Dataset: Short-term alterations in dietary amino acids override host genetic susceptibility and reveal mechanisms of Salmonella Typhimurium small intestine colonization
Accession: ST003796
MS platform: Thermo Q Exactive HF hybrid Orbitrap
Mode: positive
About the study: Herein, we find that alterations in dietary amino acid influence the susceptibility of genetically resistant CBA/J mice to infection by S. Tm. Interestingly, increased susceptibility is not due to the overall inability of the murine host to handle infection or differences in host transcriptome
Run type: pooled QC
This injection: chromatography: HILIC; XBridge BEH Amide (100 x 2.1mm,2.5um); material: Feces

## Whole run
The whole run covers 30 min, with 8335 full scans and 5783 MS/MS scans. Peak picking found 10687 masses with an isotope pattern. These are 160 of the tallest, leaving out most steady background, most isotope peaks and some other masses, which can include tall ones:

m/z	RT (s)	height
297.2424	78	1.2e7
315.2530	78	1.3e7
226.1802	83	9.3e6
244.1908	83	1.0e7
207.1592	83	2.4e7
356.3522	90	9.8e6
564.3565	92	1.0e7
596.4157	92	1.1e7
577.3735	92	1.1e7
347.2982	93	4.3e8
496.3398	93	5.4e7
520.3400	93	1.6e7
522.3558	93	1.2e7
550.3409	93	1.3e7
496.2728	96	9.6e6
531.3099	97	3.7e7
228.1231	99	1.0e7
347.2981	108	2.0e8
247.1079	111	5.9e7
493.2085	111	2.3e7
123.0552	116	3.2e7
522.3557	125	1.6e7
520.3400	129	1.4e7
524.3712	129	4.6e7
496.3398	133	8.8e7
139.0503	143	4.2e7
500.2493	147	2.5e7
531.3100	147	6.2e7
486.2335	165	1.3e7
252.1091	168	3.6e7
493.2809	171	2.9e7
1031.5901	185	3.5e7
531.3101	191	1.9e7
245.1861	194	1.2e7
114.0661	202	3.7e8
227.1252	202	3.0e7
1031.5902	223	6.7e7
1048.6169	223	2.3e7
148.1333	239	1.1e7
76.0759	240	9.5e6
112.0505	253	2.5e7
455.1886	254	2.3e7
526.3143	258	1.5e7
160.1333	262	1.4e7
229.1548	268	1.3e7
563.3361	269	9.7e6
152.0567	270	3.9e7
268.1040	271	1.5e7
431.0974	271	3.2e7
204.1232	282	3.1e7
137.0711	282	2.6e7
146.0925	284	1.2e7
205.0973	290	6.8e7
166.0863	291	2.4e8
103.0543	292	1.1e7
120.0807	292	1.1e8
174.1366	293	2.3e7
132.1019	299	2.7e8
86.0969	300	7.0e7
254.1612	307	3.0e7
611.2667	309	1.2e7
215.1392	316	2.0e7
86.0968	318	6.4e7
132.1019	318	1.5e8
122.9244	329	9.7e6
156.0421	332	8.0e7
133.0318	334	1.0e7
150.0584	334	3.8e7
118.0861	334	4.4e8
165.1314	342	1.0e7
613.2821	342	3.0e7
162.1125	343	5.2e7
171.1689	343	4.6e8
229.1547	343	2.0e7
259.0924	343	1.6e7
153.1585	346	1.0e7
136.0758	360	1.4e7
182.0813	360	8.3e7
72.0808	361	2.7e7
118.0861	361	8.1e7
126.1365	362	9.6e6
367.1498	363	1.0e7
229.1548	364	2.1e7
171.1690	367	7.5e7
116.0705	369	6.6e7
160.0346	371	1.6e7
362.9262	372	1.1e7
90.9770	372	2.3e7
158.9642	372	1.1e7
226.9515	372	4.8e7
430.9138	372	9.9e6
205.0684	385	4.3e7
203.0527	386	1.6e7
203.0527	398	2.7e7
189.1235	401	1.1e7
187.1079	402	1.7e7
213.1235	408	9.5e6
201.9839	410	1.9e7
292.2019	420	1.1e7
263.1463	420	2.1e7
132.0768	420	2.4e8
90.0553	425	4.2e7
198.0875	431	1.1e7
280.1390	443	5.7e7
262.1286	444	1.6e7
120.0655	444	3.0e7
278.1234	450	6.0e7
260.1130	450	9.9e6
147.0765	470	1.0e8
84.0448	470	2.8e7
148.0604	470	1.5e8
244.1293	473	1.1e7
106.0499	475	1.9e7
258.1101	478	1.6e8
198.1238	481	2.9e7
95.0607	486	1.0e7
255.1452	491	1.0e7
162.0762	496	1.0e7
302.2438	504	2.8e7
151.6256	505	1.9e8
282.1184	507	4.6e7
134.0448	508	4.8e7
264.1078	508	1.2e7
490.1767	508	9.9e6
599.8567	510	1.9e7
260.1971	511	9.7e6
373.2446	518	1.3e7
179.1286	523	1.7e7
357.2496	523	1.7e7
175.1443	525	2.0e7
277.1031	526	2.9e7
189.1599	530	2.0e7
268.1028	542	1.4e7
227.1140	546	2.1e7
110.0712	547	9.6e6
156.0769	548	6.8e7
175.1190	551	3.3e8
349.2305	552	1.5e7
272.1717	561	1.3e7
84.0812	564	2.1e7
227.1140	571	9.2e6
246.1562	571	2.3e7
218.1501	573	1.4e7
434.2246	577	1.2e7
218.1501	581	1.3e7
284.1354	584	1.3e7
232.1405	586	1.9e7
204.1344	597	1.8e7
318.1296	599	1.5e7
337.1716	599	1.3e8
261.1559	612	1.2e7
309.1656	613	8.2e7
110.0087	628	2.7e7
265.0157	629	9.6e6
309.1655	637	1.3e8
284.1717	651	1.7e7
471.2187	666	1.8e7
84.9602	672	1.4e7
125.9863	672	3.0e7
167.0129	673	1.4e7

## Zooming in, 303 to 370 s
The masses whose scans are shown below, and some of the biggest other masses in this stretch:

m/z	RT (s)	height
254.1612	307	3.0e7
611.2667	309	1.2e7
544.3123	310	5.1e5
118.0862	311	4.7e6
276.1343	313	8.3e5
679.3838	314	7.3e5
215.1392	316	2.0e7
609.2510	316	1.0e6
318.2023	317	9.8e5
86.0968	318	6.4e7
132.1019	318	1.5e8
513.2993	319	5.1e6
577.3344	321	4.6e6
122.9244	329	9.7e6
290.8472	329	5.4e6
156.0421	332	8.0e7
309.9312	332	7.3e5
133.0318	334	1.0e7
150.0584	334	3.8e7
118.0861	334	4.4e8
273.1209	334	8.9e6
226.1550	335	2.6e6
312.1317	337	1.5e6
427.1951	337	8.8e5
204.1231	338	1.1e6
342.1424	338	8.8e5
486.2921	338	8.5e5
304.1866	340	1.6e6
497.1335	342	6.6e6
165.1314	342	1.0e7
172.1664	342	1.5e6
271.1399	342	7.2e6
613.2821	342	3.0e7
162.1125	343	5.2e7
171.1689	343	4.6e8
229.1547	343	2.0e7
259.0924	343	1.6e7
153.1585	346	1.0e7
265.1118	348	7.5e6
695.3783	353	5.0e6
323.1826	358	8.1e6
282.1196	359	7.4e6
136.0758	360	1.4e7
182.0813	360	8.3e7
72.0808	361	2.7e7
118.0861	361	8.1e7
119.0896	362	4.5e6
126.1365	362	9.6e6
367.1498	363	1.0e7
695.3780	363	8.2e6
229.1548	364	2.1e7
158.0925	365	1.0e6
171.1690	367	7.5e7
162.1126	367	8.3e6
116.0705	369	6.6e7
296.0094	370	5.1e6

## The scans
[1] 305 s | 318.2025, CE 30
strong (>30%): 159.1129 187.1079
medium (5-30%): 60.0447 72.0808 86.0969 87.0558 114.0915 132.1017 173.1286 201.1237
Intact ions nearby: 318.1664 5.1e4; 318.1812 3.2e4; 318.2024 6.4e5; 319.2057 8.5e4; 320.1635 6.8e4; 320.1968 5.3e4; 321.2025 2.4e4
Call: C14H28N3O5+; most likely C14H27N3O5 as [M+H]+. No structure assigned. Likely class: Carboxylic acids and derivatives.
Peak assignments: 60.0447 = C2H6NO+ | 72.0808 = C4H10N+ | 86.0969 = C5H12N+ | 87.0558 = C3H7N2O+ | 114.0915 = C6H12NO+ | 132.1017 = C6H14NO2+ loss of C8H14N2O3 | 159.1129 = C7H15N2O2+ loss of C7H13NO3 | 173.1286 = C8H17N2O2+ loss of C6H11NO3 | 187.1079 = C8H15N2O3+ loss of C6H13NO2 | 201.1237 = C9H17N2O3+ loss of C5H11NO2
Structure candidates for C14H27N3O5 [M+H]+, most likely first: Ser-Val-Ile, CCC(C)C(NC(=O)C(NC(=O)C(N)CO)C(C)C)C(=O)O: 20% | Ser-Val-Leu, CC(C)CC(NC(=O)C(NC(=O)C(N)CO)C(C)C)C(=O)O: 15% | Ser-Leu-Val, CC(C)CC(NC(=O)C(N)CO)C(=O)NC(C(=O)O)C(C)C: 7% | not listed: 58%

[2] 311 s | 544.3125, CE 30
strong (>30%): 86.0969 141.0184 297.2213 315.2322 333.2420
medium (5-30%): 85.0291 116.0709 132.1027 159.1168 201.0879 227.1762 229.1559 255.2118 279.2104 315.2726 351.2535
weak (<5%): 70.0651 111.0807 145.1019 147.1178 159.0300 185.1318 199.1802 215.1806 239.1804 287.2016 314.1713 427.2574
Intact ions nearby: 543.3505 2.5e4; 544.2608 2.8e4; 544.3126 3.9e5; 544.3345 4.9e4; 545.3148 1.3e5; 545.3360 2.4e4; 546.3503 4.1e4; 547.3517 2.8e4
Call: By mass alone: 159.1168 C12H15+, 141.0184 C6H5O4+, 116.0709 C5H10NO2+, 86.0969 C5H12N+. Often a marker: 86.0969 (leucine or isoleucine immonium); isomers are possible.

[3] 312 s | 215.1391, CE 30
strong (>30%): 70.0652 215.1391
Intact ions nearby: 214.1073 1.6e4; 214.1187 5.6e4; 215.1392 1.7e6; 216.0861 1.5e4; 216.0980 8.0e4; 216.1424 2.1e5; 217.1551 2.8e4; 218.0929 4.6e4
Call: The ion is C10H19N2O3+. Likely class: Carboxylic acids and derivatives. May be an in-source fragment.
Peak assignments: 70.0652 = C4H8N+ loss of C6H11NO3 | 215.1391 = C10H19N2O3+ (precursor)

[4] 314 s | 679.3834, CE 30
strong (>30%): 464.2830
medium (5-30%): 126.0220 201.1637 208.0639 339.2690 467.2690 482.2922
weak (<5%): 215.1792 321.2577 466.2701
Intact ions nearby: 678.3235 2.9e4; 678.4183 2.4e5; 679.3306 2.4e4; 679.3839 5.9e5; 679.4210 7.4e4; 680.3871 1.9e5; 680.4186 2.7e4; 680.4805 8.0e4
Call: C32H59N2O11S+; most likely C32H55NO11S as [M+NH4]+. No structure assigned.

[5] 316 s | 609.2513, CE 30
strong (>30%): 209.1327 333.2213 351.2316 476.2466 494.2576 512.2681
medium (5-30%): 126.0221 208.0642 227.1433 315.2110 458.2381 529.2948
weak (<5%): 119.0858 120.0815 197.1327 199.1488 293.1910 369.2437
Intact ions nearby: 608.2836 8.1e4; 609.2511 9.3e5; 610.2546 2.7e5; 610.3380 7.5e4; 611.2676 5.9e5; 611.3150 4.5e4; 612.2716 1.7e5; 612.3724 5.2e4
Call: Ion formula probably C26H45N2O10S2+.
Peak assignments: 119.0858 = C9H11+ | 120.0815 = C8H10N+ | 126.0221 = C2H8NO3S+ | 197.1327 = C15H17+ | 199.1488 = C15H19+ | 208.0642 = C7H14NO4S+ | 227.1433 = C16H19O+ | 293.1910 = C21H25O+ | 369.2437 = C24H33O3+ | 458.2381 = C22H36NO9+ loss of C4H9NOS2 | 512.2681 = C26H42NO7S+ loss of H3NO3S | 529.2948 = C26H45N2O7S+ loss of SO3
Structure candidates for C26H41NO10S2 [M+NH4]+, most likely first: CC(CCC(=O)NCCS(=O)(=O)O)C1CCC2C3C(=O)CC4CC(=O)CCC4(C)C3CC(OS(=O)(=O)O)C12C (in silico): 11% | CC(CCC(=O)NCCS(=O)(=O)O)C1CCC2C3C(OS(=O)(=O)O)CC4=CC(=O)CCC4(C)C3CC(O)C12C (in silico): 4% | not listed: 85%

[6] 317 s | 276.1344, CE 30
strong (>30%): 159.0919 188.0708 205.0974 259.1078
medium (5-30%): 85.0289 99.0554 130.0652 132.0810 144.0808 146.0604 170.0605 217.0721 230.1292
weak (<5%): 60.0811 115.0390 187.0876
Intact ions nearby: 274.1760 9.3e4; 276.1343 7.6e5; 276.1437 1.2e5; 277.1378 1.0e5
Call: [M+H]+ of C14H17N3O3; a weak lead is Alanyl-tryptophan, CC(N)C(=O)NC(Cc1c[nH]c2ccccc12)C(=O)O or something close to it. Likely class: Carboxylic acids and derivatives.
Peak assignments: 60.0811 = C3H10N+ | 85.0289 = C4H5O2+ loss of C10H13N3O | 99.0554 = C4H7N2O+ loss of C10H11NO2 | 115.0390 = C5H7O3+ loss of C9H11N3 | 130.0652 = C9H8N+ loss of C5H10N2O3 | 132.0810 = C9H10N+ loss of C5H8N2O3 | 144.0808 = C10H10N+ loss of C4H8N2O3 | 146.0604 = C9H8NO+ loss of C5H10N2O2 | 159.0919 = C10H11N2+ loss of C4H7NO3 | 170.0605 = C11H8NO+ loss of C3H10N2O2 | 187.0876 = C11H11N2O+ loss of C3H7NO2 | 188.0708 = C11H10NO2+ loss of C3H8N2O | 205.0974 = C11H13N2O2+ loss of C3H5NO | 230.1292 = C13H16N3O+ loss of CH2O2 | 259.1078 = C14H15N2O3+ loss of NH3

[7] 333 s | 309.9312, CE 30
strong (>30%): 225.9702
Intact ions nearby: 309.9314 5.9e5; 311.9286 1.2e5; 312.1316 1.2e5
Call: Likely inorganic or metal-containing ion.

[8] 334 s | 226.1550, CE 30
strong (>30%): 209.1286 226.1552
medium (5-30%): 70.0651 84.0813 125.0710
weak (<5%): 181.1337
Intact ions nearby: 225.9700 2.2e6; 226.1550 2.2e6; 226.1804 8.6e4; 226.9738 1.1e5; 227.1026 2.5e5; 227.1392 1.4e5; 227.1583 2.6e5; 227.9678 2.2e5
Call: C11H20N3O2+; most likely C11H19N3O2 as [M+H]+. No structure assigned. Likely class: Carboxylic acids and derivatives. The spectrum may be mixed.
Peak assignments: 70.0651 = C4H8N+ loss of C7H12N2O2 | 84.0813 = C5H10N+ loss of C6H10N2O2 | 125.0710 = C6H9N2O+ loss of C5H11NO | 181.1337 = C10H17N2O+ loss of CH3NO | 209.1286 = C11H17N2O2+ loss of NH3 | 226.1552 = C11H20N3O2+ (precursor)

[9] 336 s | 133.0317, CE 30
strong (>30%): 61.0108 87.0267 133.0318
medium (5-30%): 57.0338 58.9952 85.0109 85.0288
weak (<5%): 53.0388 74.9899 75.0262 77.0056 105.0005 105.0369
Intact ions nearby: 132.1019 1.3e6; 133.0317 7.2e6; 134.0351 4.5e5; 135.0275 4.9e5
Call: The ion is C5H9O2S+.
Peak assignments: 53.0388 = C4H5+ loss of CH4O2S | 57.0338 = C3H5O+ loss of C2H4OS | 58.9952 = C2H3S+ loss of C3H6O2 | 61.0108 = C2H5S+ loss of C3H4O2 | 74.9899 = C2H3OS+ loss of C3H6O | 75.0262 = C3H7S+ loss of C2H2O2 | 77.0056 = C2H5OS+ loss of C3H4O | 85.0109 = C4H5S+ loss of CH4O2 | 85.0288 = C4H5O2+ loss of CH4S | 87.0267 = C4H7S+ loss of CH2O2 | 105.0005 = C3H5O2S+ loss of C2H4 | 105.0369 = C4H9OS+ loss of CO | 133.0318 = C5H9O2S+ (precursor)

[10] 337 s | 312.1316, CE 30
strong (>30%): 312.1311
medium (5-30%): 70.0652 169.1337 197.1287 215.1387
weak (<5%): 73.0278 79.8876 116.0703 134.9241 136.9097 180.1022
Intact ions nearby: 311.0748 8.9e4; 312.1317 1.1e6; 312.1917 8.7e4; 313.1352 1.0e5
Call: C12H23KN3O4+; most likely C12H23N3O4 as [M+K]+. No structure assigned. Another ion of the same compound would help confirm this.
Peak assignments: 70.0652 = C4H8N+ | 73.0278 = C3H5O2+ | 116.0703 = C5H10NO2+ loss of C7H13KN2O2 | 169.1337 = C9H17N2O+ loss of C3H6KNO3 | 180.1022 = C10H14NO2+ | 197.1287 = C10H17N2O2+ loss of C2H6KNO2 | 215.1387 = C10H19N2O3+ loss of C2H4KNO | 312.1311 = C12H23KN3O4+ (precursor)

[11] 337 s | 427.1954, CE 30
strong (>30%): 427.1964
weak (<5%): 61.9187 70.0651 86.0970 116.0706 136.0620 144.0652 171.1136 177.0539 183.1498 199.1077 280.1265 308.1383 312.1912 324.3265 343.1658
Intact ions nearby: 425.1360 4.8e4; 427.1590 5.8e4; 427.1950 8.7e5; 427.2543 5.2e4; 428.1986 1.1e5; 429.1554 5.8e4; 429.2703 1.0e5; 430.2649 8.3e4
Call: C17H32KN4O6+; most likely C17H32N4O6 as [M+K]+. No structure assigned. Another ion of the same compound would help confirm this.
Peak assignments: 70.0651 = C4H8N+ | 86.0970 = C5H12N+ | 116.0706 = C5H10NO2+ | 144.0652 = C6H10NO3+ | 171.1136 = C8H15N2O2+ | 183.1498 = C10H19N2O+ | 199.1077 = C9H15N2O3+ | 312.1912 = C15H26N3O4+ loss of C2H6KNO2 | 427.1964 = C17H32KN4O6+ (precursor)

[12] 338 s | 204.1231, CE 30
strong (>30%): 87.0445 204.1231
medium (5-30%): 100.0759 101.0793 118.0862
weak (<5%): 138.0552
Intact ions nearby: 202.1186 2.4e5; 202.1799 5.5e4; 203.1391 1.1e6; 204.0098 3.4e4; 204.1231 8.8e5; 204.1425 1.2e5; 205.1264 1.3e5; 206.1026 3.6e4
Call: The ion is C9H18NO4+.
Peak assignments: 87.0445 = C4H7O2+ loss of C5H11NO2 | 100.0759 = C5H10NO+ loss of C4H8O3 | 118.0862 = C5H12NO2+ loss of C4H6O2 | 138.0552 = C7H8NO2+ | 204.1231 = C9H18NO4+ (precursor)

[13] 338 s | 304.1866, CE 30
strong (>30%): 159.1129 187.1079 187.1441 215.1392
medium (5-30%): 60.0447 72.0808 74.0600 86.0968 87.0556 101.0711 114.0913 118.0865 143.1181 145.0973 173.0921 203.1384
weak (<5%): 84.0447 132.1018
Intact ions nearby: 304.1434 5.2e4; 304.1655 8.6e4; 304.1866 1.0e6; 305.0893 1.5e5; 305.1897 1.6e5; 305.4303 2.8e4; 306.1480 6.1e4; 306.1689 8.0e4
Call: C13H26N3O5+; most likely C13H25N3O5 as [M+H]+. No structure assigned.
Peak assignments: 60.0447 = C2H6NO+ | 72.0808 = C4H10N+ | 74.0600 = C3H8NO+ | 84.0447 = C4H6NO+ | 86.0968 = C5H12N+ | 87.0556 = C3H7N2O+ | 101.0711 = C4H9N2O+ | 114.0913 = C6H12NO+ loss of C7H14N2O4 | 118.0865 = C5H12NO2+ loss of C8H14N2O3 | 132.1018 = C6H14NO2+ loss of C7H12N2O3 | 143.1181 = C7H15N2O+ loss of C6H11NO4 | 145.0973 = C6H13N2O2+ loss of C7H13NO3 | 159.1129 = C7H15N2O2+ loss of C6H11NO3 | 173.0921 = C7H13N2O3+ loss of C6H13NO2 | 187.1079 = C8H15N2O3+ loss of C5H11NO2 | 187.1441 = C9H19N2O2+ loss of C4H7NO3 | 203.1384 = C9H19N2O3+ loss of C4H7NO2 | 215.1392 = C10H19N2O3+ loss of C3H7NO2
Structure candidates for C13H25N3O5 [M+H]+, most likely first: Thr-Ala-Ile, CCC(C)C(NC(=O)C(C)NC(=O)C(N)C(C)O)C(=O)O: 11% | not listed: 89%

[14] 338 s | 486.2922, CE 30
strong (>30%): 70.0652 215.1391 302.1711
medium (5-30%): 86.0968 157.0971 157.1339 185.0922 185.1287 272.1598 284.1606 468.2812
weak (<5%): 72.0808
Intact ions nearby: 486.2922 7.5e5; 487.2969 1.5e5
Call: C22H40N5O7+; most likely C22H39N5O7 as [M+H]+. No structure assigned.
Peak assignments: 70.0652 = C4H8N+ | 72.0808 = C4H10N+ | 86.0968 = C5H12N+ | 157.0971 = C7H13N2O2+ | 157.1339 = C8H17N2O+ | 185.0922 = C8H13N2O3+ | 185.1287 = C9H17N2O2+ | 215.1391 = C10H19N2O3+ | 272.1598 = C12H22N3O4+ | 284.1606 = C13H22N3O4+ | 302.1711 = C13H24N3O5+ loss of C9H16N2O2 | 468.2812 = C22H38N5O6+ loss of H2O
Structure candidates for C22H39N5O7 [M+H]+, most likely first: CC(C)CC(NC(=O)C(C)N)C(=O)NC(CO)C(=O)N1CCCC1C(=O)NC(C(=O)O)C(C)C (in silico): 6% | CC(C)CC(N)C(=O)NC(C)C(=O)NC(CO)C(=O)N1CCCC1C(=O)NC(C(=O)O)C(C)C (in silico): 6% | not listed: 88%

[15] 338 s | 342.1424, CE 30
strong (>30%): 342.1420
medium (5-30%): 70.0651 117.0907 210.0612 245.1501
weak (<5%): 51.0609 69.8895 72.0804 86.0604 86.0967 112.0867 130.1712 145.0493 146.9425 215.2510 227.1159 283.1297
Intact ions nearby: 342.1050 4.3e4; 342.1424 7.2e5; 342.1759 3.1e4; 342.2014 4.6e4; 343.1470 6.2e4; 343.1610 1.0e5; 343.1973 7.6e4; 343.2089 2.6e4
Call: C13H25KN3O5+; most likely C13H25N3O5 as [M+K]+. No structure assigned. Another ion of the same compound would help confirm this.
Peak assignments: 70.0651 = C4H8N+ | 72.0804 = C4H10N+ | 86.0604 = C4H8NO+ | 86.0967 = C5H12N+ | 112.0867 = C5H10N3+ | 117.0907 = C6H13O2+ | 145.0493 = C6H9O4+ loss of C7H16KN3O | 227.1159 = C9H20KN2O2+ loss of C4H5NO3 | 245.1501 = C11H21N2O4+ loss of C2H4KNO | 342.1420 = C13H25KN3O5+ (precursor)

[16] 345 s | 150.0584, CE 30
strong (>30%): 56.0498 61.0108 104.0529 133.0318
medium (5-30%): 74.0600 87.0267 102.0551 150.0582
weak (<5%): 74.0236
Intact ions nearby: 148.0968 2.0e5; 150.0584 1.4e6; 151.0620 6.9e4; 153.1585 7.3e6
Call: Putatively Methionine (C5H11NO2S, [M+H]+): CSCCC(N)C(=O)O No standard was run, so an isomer is possible.
Peak assignments: 56.0498 = C3H6N+ loss of C2H6O2S | 61.0108 = C2H5S+ loss of C3H7NO2 | 74.0236 = C2H4NO2+ loss of C3H8S | 74.0600 = C3H8NO+ loss of C2H4OS | 87.0267 = C4H7S+ loss of CH5NO2 | 102.0551 = C4H8NO2+ loss of CH4S | 104.0529 = C4H10NS+ loss of CH2O2 | 133.0318 = C5H9O2S+ loss of NH3 | 150.0582 = C5H12NO2S+ (precursor)

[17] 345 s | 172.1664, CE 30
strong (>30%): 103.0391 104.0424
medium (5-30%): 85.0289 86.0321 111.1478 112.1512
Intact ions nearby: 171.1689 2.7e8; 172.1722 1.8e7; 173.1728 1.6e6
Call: No confident match or formula. The spectrum may be mixed.

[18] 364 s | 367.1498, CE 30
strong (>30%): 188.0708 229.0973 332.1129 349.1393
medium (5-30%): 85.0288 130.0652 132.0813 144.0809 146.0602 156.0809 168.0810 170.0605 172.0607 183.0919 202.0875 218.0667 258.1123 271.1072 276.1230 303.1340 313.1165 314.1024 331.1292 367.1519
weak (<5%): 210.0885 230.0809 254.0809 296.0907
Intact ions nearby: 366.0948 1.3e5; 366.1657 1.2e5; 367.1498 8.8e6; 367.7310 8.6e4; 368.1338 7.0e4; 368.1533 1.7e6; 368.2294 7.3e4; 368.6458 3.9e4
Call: [M+H]+ of C17H22N2O7; probably 1-beta-D-Glucopyranosyl-L-tryptophan, NC(Cc1cn(C2OC(CO)C(O)C(O)C2O)c2ccccc12)C(=O)O or a near isomer.
Peak assignments: 85.0288 = C4H5O2+ | 130.0652 = C9H8N+ | 132.0813 = C9H10N+ | 144.0809 = C10H10N+ | 146.0602 = C9H8NO+ | 156.0809 = C11H10N+ | 168.0810 = C12H10N+ loss of C5H13NO7 | 170.0605 = C11H8NO+ loss of C6H15NO6 | 172.0607 = C7H10NO4+ loss of C10H13NO3 | 183.0919 = C12H11N2+ loss of C5H12O7 | 188.0708 = C11H10NO2+ loss of C6H13NO5 | 218.0667 = C8H12NO6+ loss of C9H11NO | 229.0973 = C13H13N2O2+ loss of C4H10O5 | 230.0809 = C13H12NO3+ loss of C4H11NO4 | 254.0809 = C15H12NO3+ | 258.1123 = C15H16NO3+ loss of C2H7NO4 | 271.1072 = C15H15N2O3+ | 276.1230 = C15H18NO4+ loss of C2H5NO3 | 303.1340 = C16H19N2O4+ loss of CH2O2 + H2O | 314.1024 = C17H16NO5+ loss of 2 H2O + NH3 | 331.1292 = C17H19N2O5+ loss of 2 H2O | 332.1129 = C17H18NO6+ loss of H2O + NH3 | 349.1393 = C17H21N2O6+ loss of H2O | 367.1519 = C17H23N2O7+ (precursor)

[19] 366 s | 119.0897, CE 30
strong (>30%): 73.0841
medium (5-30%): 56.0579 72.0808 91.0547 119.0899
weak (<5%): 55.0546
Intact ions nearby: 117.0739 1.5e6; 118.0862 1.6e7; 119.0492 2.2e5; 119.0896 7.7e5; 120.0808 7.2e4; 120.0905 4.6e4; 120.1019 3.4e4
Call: Mass differences fit CH2O2 to 73.0841.

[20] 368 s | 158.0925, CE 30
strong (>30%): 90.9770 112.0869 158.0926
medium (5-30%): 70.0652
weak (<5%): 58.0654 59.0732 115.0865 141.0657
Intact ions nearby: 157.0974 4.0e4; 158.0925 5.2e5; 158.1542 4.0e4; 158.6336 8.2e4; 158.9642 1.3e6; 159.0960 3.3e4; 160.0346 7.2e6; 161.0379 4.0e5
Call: The ion is C6H12N3O2+.
Peak assignments: 58.0654 = C3H8N+ loss of C3H4N2O2 | 70.0652 = C4H8N+ loss of C2H4N2O2 | 112.0869 = C5H10N3+ loss of CH2O2 | 115.0865 = C5H11N2O+ loss of HNCO | 141.0657 = C6H9N2O2+ loss of NH3 | 158.0926 = C6H12N3O2+ (precursor)

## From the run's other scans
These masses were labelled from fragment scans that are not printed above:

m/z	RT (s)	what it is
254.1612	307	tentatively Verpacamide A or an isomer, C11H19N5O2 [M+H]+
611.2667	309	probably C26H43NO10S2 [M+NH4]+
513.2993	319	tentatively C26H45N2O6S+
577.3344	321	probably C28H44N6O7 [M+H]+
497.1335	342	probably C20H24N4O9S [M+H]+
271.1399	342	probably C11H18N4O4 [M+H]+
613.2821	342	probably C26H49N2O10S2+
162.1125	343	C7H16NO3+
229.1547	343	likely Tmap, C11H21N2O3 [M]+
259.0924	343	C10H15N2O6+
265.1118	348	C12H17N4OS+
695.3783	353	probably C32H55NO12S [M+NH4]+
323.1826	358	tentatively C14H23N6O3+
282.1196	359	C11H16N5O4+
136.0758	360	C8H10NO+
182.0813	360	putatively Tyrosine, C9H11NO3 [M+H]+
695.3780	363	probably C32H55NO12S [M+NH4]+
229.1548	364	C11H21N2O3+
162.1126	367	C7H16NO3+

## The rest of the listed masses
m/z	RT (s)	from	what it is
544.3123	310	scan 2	unassigned
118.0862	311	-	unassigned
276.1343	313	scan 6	tentatively Alanyl-tryptophan or an isomer, C14H17N3O3 [M+H]+
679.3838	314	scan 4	probably C32H55NO11S [M+NH4]+
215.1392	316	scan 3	C10H19N2O3+
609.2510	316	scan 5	tentatively C26H45N2O10S2+
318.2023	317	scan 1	probably C14H27N3O5 [M+H]+
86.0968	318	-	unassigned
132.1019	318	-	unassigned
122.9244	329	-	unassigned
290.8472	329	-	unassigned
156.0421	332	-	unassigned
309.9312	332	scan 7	probably an inorganic or metal-containing ion
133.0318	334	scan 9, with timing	probably [M+H-NH3]+ of the molecule that gives 150.0584 (putatively Methionine)
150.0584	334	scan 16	putatively Methionine, C5H11NO2S [M+H]+
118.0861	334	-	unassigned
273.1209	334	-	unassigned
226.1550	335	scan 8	probably C11H19N3O2 [M+H]+ (the spectrum may be mixed)
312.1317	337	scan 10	probably C12H23N3O4 [M+K]+
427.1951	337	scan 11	probably C17H32N4O6 [M+K]+
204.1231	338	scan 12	C9H18NO4+
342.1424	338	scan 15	probably C13H25N3O5 [M+K]+
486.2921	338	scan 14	probably C22H39N5O7 [M+H]+
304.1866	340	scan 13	probably C13H25N3O5 [M+H]+
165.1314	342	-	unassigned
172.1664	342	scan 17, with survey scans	probably an isotope peak of 171.1689
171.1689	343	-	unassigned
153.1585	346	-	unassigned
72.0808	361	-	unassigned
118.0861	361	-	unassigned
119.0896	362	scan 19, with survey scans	probably an isotope peak of 118.0861
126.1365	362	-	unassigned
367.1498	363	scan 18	likely 1-beta-D-Glucopyranosyl-L-tryptophan or an isomer, C17H22N2O7 [M+H]+
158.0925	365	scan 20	C6H12N3O2+
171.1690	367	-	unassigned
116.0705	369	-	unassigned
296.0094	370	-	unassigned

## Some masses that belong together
- At 334 s, 2 masses probably come from one molecule, putatively Methionine (C5H11NO2S): 150.0584 [M+H]+ and 133.0318 [M+H-NH3]+.